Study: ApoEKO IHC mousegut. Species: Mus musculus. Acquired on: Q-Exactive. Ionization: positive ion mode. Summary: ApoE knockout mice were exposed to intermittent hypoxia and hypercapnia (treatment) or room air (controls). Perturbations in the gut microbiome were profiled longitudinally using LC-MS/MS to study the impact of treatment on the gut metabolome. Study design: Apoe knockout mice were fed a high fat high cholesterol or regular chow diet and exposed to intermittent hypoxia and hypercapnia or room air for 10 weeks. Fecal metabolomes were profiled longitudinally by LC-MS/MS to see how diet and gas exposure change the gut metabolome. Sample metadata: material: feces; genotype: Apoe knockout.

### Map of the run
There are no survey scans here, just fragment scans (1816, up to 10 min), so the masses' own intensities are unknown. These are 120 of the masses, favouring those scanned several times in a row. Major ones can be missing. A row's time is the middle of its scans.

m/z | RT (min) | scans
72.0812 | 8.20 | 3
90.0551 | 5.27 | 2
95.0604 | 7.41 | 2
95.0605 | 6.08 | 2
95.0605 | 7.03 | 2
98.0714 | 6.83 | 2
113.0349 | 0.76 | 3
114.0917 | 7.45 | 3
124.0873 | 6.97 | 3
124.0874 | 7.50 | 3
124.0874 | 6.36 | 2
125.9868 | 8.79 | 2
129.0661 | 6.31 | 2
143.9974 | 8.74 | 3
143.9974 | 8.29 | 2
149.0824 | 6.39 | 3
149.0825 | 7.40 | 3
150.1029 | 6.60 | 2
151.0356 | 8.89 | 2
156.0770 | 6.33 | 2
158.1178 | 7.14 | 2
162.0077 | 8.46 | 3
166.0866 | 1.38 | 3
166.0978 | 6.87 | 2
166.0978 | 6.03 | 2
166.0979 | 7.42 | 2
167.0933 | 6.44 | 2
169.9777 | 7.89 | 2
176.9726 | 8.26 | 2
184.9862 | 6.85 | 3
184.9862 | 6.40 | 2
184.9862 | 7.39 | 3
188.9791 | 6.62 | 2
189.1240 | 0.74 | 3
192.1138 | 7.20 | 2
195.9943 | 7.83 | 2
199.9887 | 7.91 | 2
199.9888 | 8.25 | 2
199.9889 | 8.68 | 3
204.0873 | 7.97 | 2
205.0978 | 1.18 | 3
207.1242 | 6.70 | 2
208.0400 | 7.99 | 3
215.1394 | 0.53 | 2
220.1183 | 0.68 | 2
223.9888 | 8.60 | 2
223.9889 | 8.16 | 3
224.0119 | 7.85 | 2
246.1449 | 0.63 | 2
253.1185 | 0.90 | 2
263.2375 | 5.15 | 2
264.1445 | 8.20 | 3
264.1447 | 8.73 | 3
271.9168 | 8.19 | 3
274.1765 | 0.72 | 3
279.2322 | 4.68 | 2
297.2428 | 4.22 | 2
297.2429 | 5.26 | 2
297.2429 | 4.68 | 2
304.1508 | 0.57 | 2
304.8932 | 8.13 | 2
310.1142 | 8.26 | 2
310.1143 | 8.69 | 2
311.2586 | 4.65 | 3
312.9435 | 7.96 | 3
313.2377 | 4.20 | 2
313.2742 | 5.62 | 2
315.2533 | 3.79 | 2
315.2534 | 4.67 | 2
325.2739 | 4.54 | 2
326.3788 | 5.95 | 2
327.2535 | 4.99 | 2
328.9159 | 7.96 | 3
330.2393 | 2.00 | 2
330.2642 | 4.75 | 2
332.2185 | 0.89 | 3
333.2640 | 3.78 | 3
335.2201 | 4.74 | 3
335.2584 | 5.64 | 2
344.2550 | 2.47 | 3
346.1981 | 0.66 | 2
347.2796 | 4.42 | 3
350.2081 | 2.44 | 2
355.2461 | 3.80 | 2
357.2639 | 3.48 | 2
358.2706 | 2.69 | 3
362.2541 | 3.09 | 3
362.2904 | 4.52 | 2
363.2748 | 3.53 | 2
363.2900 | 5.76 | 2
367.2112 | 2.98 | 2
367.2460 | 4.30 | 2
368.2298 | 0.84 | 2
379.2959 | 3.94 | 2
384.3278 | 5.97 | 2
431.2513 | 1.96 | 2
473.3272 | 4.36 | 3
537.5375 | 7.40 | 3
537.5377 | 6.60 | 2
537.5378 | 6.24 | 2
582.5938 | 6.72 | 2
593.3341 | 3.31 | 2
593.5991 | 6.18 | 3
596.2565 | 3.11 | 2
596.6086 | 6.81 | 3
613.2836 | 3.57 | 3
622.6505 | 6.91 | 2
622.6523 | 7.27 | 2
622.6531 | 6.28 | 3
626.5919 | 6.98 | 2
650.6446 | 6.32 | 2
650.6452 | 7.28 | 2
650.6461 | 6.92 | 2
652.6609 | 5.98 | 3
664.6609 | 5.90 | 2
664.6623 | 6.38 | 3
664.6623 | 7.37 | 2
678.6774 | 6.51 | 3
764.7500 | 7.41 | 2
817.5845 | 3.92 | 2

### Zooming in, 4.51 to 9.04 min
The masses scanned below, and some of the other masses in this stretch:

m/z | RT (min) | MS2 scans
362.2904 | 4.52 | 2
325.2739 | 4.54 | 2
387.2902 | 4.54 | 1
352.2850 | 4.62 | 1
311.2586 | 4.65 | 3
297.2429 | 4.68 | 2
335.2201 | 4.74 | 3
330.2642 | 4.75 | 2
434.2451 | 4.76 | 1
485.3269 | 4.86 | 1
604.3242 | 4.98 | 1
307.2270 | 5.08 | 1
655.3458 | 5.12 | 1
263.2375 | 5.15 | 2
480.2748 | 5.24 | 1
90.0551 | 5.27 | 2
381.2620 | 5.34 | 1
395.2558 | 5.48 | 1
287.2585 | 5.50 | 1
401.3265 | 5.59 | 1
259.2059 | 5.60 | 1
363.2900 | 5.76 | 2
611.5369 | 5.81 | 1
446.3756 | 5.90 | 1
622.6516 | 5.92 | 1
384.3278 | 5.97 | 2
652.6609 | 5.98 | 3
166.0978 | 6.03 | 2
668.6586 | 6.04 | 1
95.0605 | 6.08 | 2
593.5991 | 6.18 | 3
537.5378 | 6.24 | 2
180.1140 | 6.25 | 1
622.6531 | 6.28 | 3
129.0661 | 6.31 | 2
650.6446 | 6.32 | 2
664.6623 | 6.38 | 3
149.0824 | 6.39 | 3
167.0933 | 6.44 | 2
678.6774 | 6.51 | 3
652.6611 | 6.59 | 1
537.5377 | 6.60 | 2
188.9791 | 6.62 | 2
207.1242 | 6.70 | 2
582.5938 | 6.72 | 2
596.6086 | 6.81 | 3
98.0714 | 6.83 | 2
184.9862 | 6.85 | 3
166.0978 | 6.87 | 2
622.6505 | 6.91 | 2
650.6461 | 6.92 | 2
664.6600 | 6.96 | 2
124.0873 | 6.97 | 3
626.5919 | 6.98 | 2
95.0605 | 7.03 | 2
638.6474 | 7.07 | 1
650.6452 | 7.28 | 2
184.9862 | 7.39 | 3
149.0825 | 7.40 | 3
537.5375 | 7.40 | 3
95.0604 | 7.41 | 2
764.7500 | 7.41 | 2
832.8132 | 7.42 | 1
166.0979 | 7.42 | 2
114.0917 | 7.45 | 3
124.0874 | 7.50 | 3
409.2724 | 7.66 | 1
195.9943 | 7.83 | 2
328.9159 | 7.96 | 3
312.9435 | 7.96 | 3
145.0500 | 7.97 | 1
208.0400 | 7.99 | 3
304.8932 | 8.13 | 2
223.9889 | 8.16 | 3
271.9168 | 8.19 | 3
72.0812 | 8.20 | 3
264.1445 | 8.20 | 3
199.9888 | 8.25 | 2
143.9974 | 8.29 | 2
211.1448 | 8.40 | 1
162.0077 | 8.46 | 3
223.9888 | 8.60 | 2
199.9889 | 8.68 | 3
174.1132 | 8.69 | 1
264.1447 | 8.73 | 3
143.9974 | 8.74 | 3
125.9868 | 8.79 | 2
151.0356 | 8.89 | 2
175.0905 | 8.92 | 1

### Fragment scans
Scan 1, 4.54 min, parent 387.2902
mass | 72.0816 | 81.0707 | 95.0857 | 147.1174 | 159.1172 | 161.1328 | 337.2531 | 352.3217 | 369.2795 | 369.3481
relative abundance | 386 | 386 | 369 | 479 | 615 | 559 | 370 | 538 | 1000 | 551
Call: Likely COC(=O)CCC(C)C1CCC2C3C(O)C(O)C4CC(O)CCC4(C)C3CCC12C or a close isomer (C25H42O5, [M+H-2H2O]+).
Assigned peaks: 369.2795: C25H37O2+ (loss of H2O) | 337.2531: C24H33O+ | 161.1328: C12H17+ | 159.1172: C12H15+ | 147.1174: C11H15+ | 95.0857: C7H11+ | 81.0707: C6H9+
Ranked candidates: COC(=O)CCC(C)C1CCC2C3C(O)C(O)C4CC(O)CCC4(C)C3CCC12C as [M+H-2H2O]+ 0.22 | COC(=O)CCC(C)C1CCC2C3C(O)CC4(O)CC(O)CCC4(C)C3CCC12C as [M+H-2H2O]+ 0.08 | COC(=O)CCC(C)C1CCC2C3CC(=O)C4CC(O)CCC4(C)C3CCC12C as [M+H-H2O]+ 0.04 | not listed 0.66

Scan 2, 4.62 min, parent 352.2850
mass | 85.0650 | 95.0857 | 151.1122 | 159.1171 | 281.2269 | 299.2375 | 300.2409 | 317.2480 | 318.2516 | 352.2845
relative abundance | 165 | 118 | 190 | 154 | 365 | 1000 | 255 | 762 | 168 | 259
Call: Level 3: related to the [M+NH4]+ ion of ChenoDeoxyCholic acid, CC(CCC(=O)O)C1CCC2C3C(O)CC4CC(O)CCC4(C)C3CCC12C, with -C3H6O (-58.0419 Da). Ion C21H38NO3+, neutral C21H34O3. The scaffold is a hypothesis.
Assigned peaks: 352.2845: C21H38NO3+ (precursor) | 317.2480: C21H33O2+ (loss of H2O + NH3) | 299.2375: C21H31O+ (loss of 2 H2O + NH3) | 281.2269: C21H29+ | 159.1171: C12H15+ | 95.0857: C7H11+

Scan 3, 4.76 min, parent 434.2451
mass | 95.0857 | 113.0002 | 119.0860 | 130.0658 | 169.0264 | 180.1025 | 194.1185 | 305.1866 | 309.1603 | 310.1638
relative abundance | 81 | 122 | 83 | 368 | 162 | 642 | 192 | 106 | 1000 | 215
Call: Small ions: 130.0658 C9H8N+, 119.0860 C9H11+, 95.0857 C7H11+. Possible markers: 130.0658 (indole methylene). No formula scored well. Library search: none.

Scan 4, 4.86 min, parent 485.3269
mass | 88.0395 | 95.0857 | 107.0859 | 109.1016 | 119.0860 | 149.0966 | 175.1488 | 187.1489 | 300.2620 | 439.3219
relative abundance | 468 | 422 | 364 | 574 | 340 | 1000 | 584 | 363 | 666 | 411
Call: Mass differences fit CH2O2 to 439.3219. Small ions: 149.0966 C10H13O+, 119.0860 C9H11+, 109.1016 C8H13+, 107.0859 C8H11+, 95.0857 C7H11+, 88.0395 C3H6NO2+. No formula scored well. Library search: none.

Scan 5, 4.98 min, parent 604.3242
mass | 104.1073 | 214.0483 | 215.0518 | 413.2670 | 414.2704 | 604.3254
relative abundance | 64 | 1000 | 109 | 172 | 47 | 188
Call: C34H47NNaO7+; most likely C34H47NO7 as [M+Na]+. No structure assigned. Another ion of the same compound would help confirm this.
Assigned peaks: 604.3254: C34H47NNaO7+ (precursor) | 413.2670: C24H38NaO4+ | 214.0483: C10H9NNaO3+ | 104.1073: C5H14NO+

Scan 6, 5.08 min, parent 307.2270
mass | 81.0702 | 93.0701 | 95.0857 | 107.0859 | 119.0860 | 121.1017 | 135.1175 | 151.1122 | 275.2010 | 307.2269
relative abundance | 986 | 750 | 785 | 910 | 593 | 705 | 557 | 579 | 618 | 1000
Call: Tentatively the lipid MG 16:3 (C19H32O4, [M+H-H2O]+).
Assigned peaks: 307.2269: C19H31O3+ (precursor) | 275.2010: C18H27O2+ (loss of CH4O) | 151.1122: C10H15O+ | 135.1175: C10H15+ | 121.1017: C9H13+ | 119.0860: C9H11+ | 107.0859: C8H11+ | 95.0857: C7H11+ | 93.0701: C7H9+ | 81.0702: C6H9+

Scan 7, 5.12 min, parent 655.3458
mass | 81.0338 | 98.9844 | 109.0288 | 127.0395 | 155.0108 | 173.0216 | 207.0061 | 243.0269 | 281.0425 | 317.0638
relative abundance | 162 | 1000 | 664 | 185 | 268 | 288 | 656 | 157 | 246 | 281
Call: Tentatively the lipid PI 21:1 (C30H55O13P, [M+H]+).
Assigned peaks: 317.0638: C9H18O10P+ | 281.0425: C9H14O8P+ | 243.0269: C6H12O8P+ | 207.0061: C6H8O6P+ | 173.0216: C3H10O6P+ | 155.0108: C3H8O5P+ | 127.0395: C6H7O3+ | 109.0288: C6H5O2+ | 98.9844: H4O4P+ | 81.0338: C5H5O+

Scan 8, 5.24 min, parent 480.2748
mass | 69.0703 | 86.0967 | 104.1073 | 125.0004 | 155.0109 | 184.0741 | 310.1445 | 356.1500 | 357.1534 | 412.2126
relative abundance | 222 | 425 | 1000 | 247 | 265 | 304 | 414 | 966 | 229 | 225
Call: Mass differences fit C5H8 to 412.2126. Small ions: 104.1073 C5H14NO+, 86.0967 C5H12N+, 69.0703 C5H9+. Possible markers: 104.1073 (choline). No formula scored well. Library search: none.

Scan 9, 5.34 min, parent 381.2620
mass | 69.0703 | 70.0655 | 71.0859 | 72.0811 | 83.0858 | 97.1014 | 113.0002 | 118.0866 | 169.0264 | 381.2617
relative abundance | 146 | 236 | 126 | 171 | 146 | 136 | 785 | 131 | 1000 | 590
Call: Small ions: 118.0866 C5H12NO2+, 97.1014 C7H13+, 83.0858 C6H11+, 72.0811 C4H10N+, 71.0859 C5H11+, 70.0655 C4H8N+, 69.0703 C5H9+. Possible markers: 70.0655 (proline immonium). No formula scored well. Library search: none.

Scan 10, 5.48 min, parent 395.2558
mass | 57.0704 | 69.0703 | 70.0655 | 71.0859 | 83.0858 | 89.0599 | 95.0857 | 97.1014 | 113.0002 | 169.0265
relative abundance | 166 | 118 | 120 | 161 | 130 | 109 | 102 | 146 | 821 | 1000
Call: Small ions: 97.1014 C7H13+, 95.0857 C7H11+, 89.0599 C4H9O2+, 83.0858 C6H11+, 71.0859 C5H11+, 70.0655 C4H8N+, 69.0703 C5H9+, 57.0704 C4H9+. No formula scored well. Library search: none.

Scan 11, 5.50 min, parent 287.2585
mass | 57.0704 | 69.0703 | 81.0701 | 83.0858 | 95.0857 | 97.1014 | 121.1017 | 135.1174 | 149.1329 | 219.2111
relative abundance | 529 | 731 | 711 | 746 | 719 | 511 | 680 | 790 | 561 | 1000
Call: Small ions: 97.1014 C7H13+, 83.0858 C6H11+, 81.0701 C6H9+, 69.0703 C5H9+, 57.0704 C4H9+. No formula scored well. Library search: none.

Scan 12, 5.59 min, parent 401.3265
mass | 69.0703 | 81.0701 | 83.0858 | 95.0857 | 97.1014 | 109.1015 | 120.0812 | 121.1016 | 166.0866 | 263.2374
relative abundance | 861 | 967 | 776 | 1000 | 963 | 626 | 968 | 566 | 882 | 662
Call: Small ions: 121.1016 C9H13+, 120.0812 C8H10N+, 109.1015 C8H13+, 97.1014 C7H13+, 95.0857 C7H11+, 83.0858 C6H11+, 81.0701 C6H9+, 69.0703 C5H9+. Possible markers: 120.0812 (phenylalanine immonium). No formula scored well. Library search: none.

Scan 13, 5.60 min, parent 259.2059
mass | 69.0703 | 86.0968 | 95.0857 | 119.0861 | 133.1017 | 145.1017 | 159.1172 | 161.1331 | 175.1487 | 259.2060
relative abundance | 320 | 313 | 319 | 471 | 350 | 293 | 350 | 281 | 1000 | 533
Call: Small ions: 161.1331 C12H17+, 159.1172 C12H15+, 145.1017 C11H13+, 133.1017 C10H13+, 119.0861 C9H11+, 95.0857 C7H11+, 69.0703 C5H9+. No formula scored well. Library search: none.

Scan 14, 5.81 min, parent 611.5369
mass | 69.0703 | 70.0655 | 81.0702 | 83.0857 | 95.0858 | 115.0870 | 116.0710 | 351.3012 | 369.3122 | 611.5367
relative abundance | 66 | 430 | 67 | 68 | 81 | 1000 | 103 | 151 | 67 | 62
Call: Tentatively 5-amino-2-(9-tridecanoyloxyoctadecanoylamino)pentanoic acid, CCCCCCCCCCCCC(=O)OC(CCCCCCCCC)CCCCCCCC(=O)NC(CCCN)C(=O)O or a related isomer (C36H70N2O5, [M+H]+).
Assigned peaks: 611.5367: C36H71N2O5+ (precursor) | 369.3122: C21H41N2O3+ | 351.3012: C21H39N2O2+ | 116.0710: C5H10NO2+ | 115.0870: C5H11N2O+ | 95.0858: C7H11+ | 83.0857: C6H11+ | 81.0702: C6H9+ | 70.0655: C4H8N+ | 69.0703: C5H9+

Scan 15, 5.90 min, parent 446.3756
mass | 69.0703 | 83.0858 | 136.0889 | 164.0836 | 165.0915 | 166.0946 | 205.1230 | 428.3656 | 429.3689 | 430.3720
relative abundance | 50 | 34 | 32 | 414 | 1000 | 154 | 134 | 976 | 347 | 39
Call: Mass differences fit H2O to 428.3656. Ranked ion formulas (unconfirmed): C27H48N3O2+, score 0.81. If right, neutral C27H47N3O2, [M+H]+. If C27H48N3O2+: assigned product ions: 428.3656 C27H46N3O+, 205.1230 C13H17O2+, 165.0915 C10H13O2+, 69.0703 C5H9+. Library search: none.

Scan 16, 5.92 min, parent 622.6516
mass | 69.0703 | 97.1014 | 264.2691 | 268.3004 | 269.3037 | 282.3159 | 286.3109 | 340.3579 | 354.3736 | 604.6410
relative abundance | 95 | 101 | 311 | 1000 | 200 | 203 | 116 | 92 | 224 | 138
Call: C41H84NO2+; most likely C41H83NO2 as [M+H]+. No structure assigned. This scan alone may not settle the call.
Assigned peaks: 604.6410: C41H82NO+ (loss of H2O) | 354.3736: C23H48NO+ | 340.3579: C22H46NO+ | 286.3109: C18H40NO+ | 282.3159: C19H40N+ | 268.3004: C18H38N+ | 264.2691: C18H34N+ | 97.1014: C7H13+ | 69.0703: C5H9+

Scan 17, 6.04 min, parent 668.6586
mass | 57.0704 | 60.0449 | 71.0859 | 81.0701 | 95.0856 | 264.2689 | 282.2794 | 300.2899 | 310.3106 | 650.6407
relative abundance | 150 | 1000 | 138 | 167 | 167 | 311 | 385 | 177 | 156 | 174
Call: Likely the lipid Cer 42:0;O3 (C42H85NO4, [M+H]+).
Assigned peaks: 310.3106: C20H40NO+ | 300.2899: C18H38NO2+ | 282.2794: C18H36NO+ | 264.2689: C18H34N+ | 95.0856: C7H11+ | 81.0701: C6H9+ | 71.0859: C5H11+ | 60.0449: C2H6NO+ | 57.0704: C4H9+

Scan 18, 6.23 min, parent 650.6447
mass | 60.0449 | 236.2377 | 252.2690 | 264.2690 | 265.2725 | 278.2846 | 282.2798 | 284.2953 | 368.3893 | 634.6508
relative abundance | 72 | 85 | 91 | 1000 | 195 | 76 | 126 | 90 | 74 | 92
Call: ceramide; Cer 18:1;O2/24:0; C42H83NO3; [M+H]+.
Assigned peaks: 368.3893: C24H50NO+ | 284.2953: C18H38NO+ | 282.2798: C18H36NO+ | 278.2846: C19H36N+ | 264.2690: C18H34N+ | 252.2690: C17H34N+ | 236.2377: C16H30N+ | 60.0449: C2H6NO+

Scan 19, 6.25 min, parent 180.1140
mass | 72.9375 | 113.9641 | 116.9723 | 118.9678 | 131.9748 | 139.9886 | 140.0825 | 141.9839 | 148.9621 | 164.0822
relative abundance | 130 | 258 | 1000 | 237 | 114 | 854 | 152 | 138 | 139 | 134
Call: Small ions: 140.0825 C6H10N3O+. No formula scored well. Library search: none.

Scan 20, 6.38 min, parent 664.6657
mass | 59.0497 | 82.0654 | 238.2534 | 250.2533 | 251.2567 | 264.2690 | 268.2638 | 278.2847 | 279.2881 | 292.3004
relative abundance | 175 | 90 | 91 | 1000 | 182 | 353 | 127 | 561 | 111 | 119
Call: Small ions: 82.0654 C5H8N+, 59.0497 C3H7O+. No formula scored well. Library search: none.

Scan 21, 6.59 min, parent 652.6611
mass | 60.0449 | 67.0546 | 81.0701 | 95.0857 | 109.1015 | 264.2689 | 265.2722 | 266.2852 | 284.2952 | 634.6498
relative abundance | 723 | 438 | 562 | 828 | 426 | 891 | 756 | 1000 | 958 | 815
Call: C42H86NO3+; most likely C42H85NO3 as [M+H]+. No structure assigned.
Assigned peaks: 634.6498: C42H84NO2+ (loss of H2O) | 284.2952: C18H38NO+ | 266.2852: C18H36N+ | 264.2689: C18H34N+ | 109.1015: C8H13+ | 95.0857: C7H11+ | 81.0701: C6H9+ | 67.0546: C5H7+ | 60.0449: C2H6NO+

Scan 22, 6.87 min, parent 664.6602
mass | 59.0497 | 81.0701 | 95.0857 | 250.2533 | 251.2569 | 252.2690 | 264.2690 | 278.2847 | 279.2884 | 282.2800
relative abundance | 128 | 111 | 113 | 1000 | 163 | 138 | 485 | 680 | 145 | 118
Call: Cer 43:1;O2, C43H85NO3, [M+H]+; ceramide by its class-specific fragments. Only the total of carbons and double bonds is known.
Assigned peaks: 282.2800: C18H36NO+ | 278.2847: C19H36N+ | 264.2690: C18H34N+ | 252.2690: C17H34N+ | 250.2533: C17H32N+ | 95.0857: C7H11+ | 81.0701: C6H9+ | 59.0497: C3H7O+

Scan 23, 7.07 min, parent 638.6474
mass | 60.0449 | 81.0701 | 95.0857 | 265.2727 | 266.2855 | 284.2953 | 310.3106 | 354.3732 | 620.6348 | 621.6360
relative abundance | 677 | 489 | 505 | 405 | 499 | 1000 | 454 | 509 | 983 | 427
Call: Tentatively the lipid Cer 41:0;O2 (C41H83NO3, [M+H]+).
Assigned peaks: 620.6348: C41H82NO2+ (loss of H2O) | 354.3732: C23H48NO+ | 310.3106: C20H40NO+ | 284.2953: C18H38NO+ | 266.2855: C18H36N+ | 95.0857: C7H11+ | 81.0701: C6H9+ | 60.0449: C2H6NO+

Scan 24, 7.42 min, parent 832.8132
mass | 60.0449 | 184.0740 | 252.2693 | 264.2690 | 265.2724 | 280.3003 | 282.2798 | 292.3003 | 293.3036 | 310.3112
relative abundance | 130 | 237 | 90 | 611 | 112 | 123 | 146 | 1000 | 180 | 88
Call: Small ions: 60.0449 C2H6NO+. No formula scored well. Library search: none.

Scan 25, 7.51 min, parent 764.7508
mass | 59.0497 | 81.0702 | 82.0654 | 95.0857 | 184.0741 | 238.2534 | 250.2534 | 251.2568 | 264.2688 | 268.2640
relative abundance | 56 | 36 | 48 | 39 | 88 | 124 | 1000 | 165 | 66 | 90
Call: C49H98NO4+; most likely C49H97NO4 as [M+H]+. No structure assigned.
Assigned peaks: 268.2640: C17H34NO+ | 264.2688: C18H34N+ | 250.2534: C17H32N+ | 238.2534: C16H32N+ | 82.0654: C5H8N+ | 59.0497: C3H7O+

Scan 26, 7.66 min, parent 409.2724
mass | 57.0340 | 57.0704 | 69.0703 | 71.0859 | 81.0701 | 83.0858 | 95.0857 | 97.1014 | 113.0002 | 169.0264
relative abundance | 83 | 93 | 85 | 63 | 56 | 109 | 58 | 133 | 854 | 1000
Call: C20H42O6P+; most likely C20H41O6P as [M+H]+. No structure assigned.
Assigned peaks: 169.0264: C4H10O5P+ | 113.0002: CH6O4P+ | 97.1014: C7H13+ | 95.0857: C7H11+ | 83.0858: C6H11+ | 81.0701: C6H9+ | 71.0859: C5H11+ | 69.0703: C5H9+ | 57.0704: C4H9+ | 57.0340: C3H5O+
Ranked candidates for C20H41O6P [M+H]+: CCCCCCCCCCCCCCCC1OCC(COP(=O)(O)OC)O1 (in silico) 0.19 | not listed 0.81

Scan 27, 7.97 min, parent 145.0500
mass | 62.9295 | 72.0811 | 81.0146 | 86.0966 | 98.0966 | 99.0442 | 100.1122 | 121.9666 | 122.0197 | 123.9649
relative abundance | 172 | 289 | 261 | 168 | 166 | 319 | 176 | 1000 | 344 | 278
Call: Mass differences fit CH2O2 to 99.0442. Small ions: 99.0442 C5H7O2+. No formula scored well. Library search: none.

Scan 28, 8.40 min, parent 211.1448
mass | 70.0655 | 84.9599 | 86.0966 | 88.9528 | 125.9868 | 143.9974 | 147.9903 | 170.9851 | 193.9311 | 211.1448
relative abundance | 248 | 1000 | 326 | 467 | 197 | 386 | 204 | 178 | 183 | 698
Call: Small ions: 86.0966 C5H12N+, 70.0655 C4H8N+. Possible markers: 86.0966 (leucine or isoleucine immonium), 70.0655 (proline immonium). No formula scored well. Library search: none.

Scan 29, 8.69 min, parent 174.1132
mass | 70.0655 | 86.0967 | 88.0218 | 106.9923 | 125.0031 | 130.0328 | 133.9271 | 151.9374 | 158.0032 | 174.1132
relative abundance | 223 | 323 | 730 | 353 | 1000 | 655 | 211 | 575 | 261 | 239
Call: Best ion formula, uncertain: C8H16NO3+. Much of the strong signal is not assigned to this ion.

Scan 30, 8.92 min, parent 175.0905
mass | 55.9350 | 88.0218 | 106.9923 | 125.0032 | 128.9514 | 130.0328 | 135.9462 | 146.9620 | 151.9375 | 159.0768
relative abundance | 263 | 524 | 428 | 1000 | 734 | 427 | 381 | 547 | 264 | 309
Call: Mass differences fit C2H7N to 130.0328. No formula scored well. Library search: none.

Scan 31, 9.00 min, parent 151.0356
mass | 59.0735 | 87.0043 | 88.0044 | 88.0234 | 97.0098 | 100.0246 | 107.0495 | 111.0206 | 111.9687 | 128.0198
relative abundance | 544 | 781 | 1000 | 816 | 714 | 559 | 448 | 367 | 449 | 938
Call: No formula scored well. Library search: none.

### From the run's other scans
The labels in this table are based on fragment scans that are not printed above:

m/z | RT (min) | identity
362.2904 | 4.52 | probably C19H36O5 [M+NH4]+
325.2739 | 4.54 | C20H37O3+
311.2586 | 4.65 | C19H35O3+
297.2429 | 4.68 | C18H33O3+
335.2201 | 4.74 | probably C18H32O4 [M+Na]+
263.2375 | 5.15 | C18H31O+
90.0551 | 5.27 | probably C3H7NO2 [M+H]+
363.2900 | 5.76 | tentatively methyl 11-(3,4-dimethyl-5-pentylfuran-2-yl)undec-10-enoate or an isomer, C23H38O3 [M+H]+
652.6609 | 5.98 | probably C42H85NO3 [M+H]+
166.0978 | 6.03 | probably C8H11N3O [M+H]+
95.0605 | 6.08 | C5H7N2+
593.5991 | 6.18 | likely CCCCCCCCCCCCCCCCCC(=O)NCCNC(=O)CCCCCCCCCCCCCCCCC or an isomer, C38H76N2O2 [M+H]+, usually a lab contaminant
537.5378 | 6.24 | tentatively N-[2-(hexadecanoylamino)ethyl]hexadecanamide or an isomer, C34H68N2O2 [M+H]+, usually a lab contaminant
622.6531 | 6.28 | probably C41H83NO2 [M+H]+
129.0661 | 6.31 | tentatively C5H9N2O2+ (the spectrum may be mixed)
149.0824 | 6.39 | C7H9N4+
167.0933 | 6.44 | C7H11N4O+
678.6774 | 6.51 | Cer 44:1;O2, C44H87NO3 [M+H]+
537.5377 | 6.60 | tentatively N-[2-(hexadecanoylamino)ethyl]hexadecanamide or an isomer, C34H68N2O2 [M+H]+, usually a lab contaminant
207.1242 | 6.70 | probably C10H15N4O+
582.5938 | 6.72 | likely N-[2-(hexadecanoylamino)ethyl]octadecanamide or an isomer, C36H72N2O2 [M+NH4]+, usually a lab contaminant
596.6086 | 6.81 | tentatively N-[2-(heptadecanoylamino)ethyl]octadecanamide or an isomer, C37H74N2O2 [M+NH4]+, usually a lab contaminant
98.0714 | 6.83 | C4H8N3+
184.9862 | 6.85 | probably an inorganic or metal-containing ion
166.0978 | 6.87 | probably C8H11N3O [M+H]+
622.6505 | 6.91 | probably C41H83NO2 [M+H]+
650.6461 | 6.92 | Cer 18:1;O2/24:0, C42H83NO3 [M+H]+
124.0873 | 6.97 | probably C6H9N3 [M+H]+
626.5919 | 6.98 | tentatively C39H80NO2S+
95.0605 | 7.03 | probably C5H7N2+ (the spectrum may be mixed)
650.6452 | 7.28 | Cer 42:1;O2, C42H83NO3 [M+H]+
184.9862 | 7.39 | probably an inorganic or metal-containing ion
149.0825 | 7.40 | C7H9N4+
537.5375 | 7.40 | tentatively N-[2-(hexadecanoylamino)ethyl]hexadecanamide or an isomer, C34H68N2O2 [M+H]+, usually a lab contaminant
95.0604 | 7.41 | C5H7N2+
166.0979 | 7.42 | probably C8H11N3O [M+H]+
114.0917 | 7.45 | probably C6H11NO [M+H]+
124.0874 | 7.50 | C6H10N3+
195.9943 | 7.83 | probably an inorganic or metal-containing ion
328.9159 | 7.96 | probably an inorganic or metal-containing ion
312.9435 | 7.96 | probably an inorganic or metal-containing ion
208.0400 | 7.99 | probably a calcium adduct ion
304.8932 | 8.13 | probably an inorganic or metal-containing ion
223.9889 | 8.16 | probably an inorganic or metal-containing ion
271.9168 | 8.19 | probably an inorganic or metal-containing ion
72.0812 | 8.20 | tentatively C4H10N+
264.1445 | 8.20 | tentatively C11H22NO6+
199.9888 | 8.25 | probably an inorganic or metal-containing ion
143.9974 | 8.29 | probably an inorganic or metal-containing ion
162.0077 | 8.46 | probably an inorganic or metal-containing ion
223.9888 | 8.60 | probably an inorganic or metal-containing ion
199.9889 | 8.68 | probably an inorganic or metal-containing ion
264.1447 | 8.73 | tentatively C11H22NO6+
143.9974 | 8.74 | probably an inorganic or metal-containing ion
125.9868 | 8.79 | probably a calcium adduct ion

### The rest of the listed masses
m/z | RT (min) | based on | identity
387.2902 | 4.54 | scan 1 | likely COC(=O)CCC(C)C1CCC2C3C(O)C(O)C4CC(O)CCC4(C)C3CCC12C or an isomer, C25H42O5 [M+H-2H2O]+
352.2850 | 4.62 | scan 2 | probably C21H34O3 [M+NH4]+
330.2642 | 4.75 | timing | probably [M+NH4]+ of the molecule that gives 335.2201 (C18H32O4)
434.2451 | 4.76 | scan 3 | not assigned
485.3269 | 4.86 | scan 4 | not assigned
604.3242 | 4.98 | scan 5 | probably C34H47NO7 [M+Na]+
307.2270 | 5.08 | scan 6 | tentatively MG 16:3, C19H32O4 [M+H-H2O]+
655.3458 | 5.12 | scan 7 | tentatively PI 21:1, C30H55O13P [M+H]+
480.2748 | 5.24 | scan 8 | not assigned
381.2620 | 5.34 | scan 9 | not assigned
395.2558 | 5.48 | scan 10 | not assigned
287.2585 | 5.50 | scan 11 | not assigned
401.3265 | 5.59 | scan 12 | not assigned
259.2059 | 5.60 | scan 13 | not assigned
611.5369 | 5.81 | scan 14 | tentatively 5-amino-2-(9-tridecanoyloxyoctadecanoylamino)pentanoic acid or an isomer, C36H70N2O5 [M+H]+
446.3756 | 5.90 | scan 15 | not assigned
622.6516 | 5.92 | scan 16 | probably C41H83NO2 [M+H]+
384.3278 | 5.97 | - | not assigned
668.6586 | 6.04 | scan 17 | likely Cer 42:0;O3, C42H85NO4 [M+H]+
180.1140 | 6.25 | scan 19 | not assigned
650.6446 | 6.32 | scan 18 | Cer 18:1;O2/24:0, C42H83NO3 [M+H]+
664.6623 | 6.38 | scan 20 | not assigned
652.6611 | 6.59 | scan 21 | probably C42H85NO3 [M+H]+
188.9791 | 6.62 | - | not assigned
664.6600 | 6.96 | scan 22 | Cer 43:1;O2, C43H85NO3 [M+H]+
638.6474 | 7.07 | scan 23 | tentatively Cer 41:0;O2, C41H83NO3 [M+H]+
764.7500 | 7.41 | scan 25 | probably C49H97NO4 [M+H]+
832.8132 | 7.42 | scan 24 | not assigned
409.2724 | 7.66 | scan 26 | probably C20H41O6P [M+H]+
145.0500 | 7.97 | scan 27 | not assigned
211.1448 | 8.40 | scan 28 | not assigned
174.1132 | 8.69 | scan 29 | tentatively C8H16NO3+ (the spectrum may be mixed)
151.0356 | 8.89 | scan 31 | not assigned
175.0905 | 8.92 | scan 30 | not assigned

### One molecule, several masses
- At 4.74 min, 2 masses probably come from one molecule, C18H32O4: 335.2201 [M+Na]+ and 330.2642 [M+NH4]+.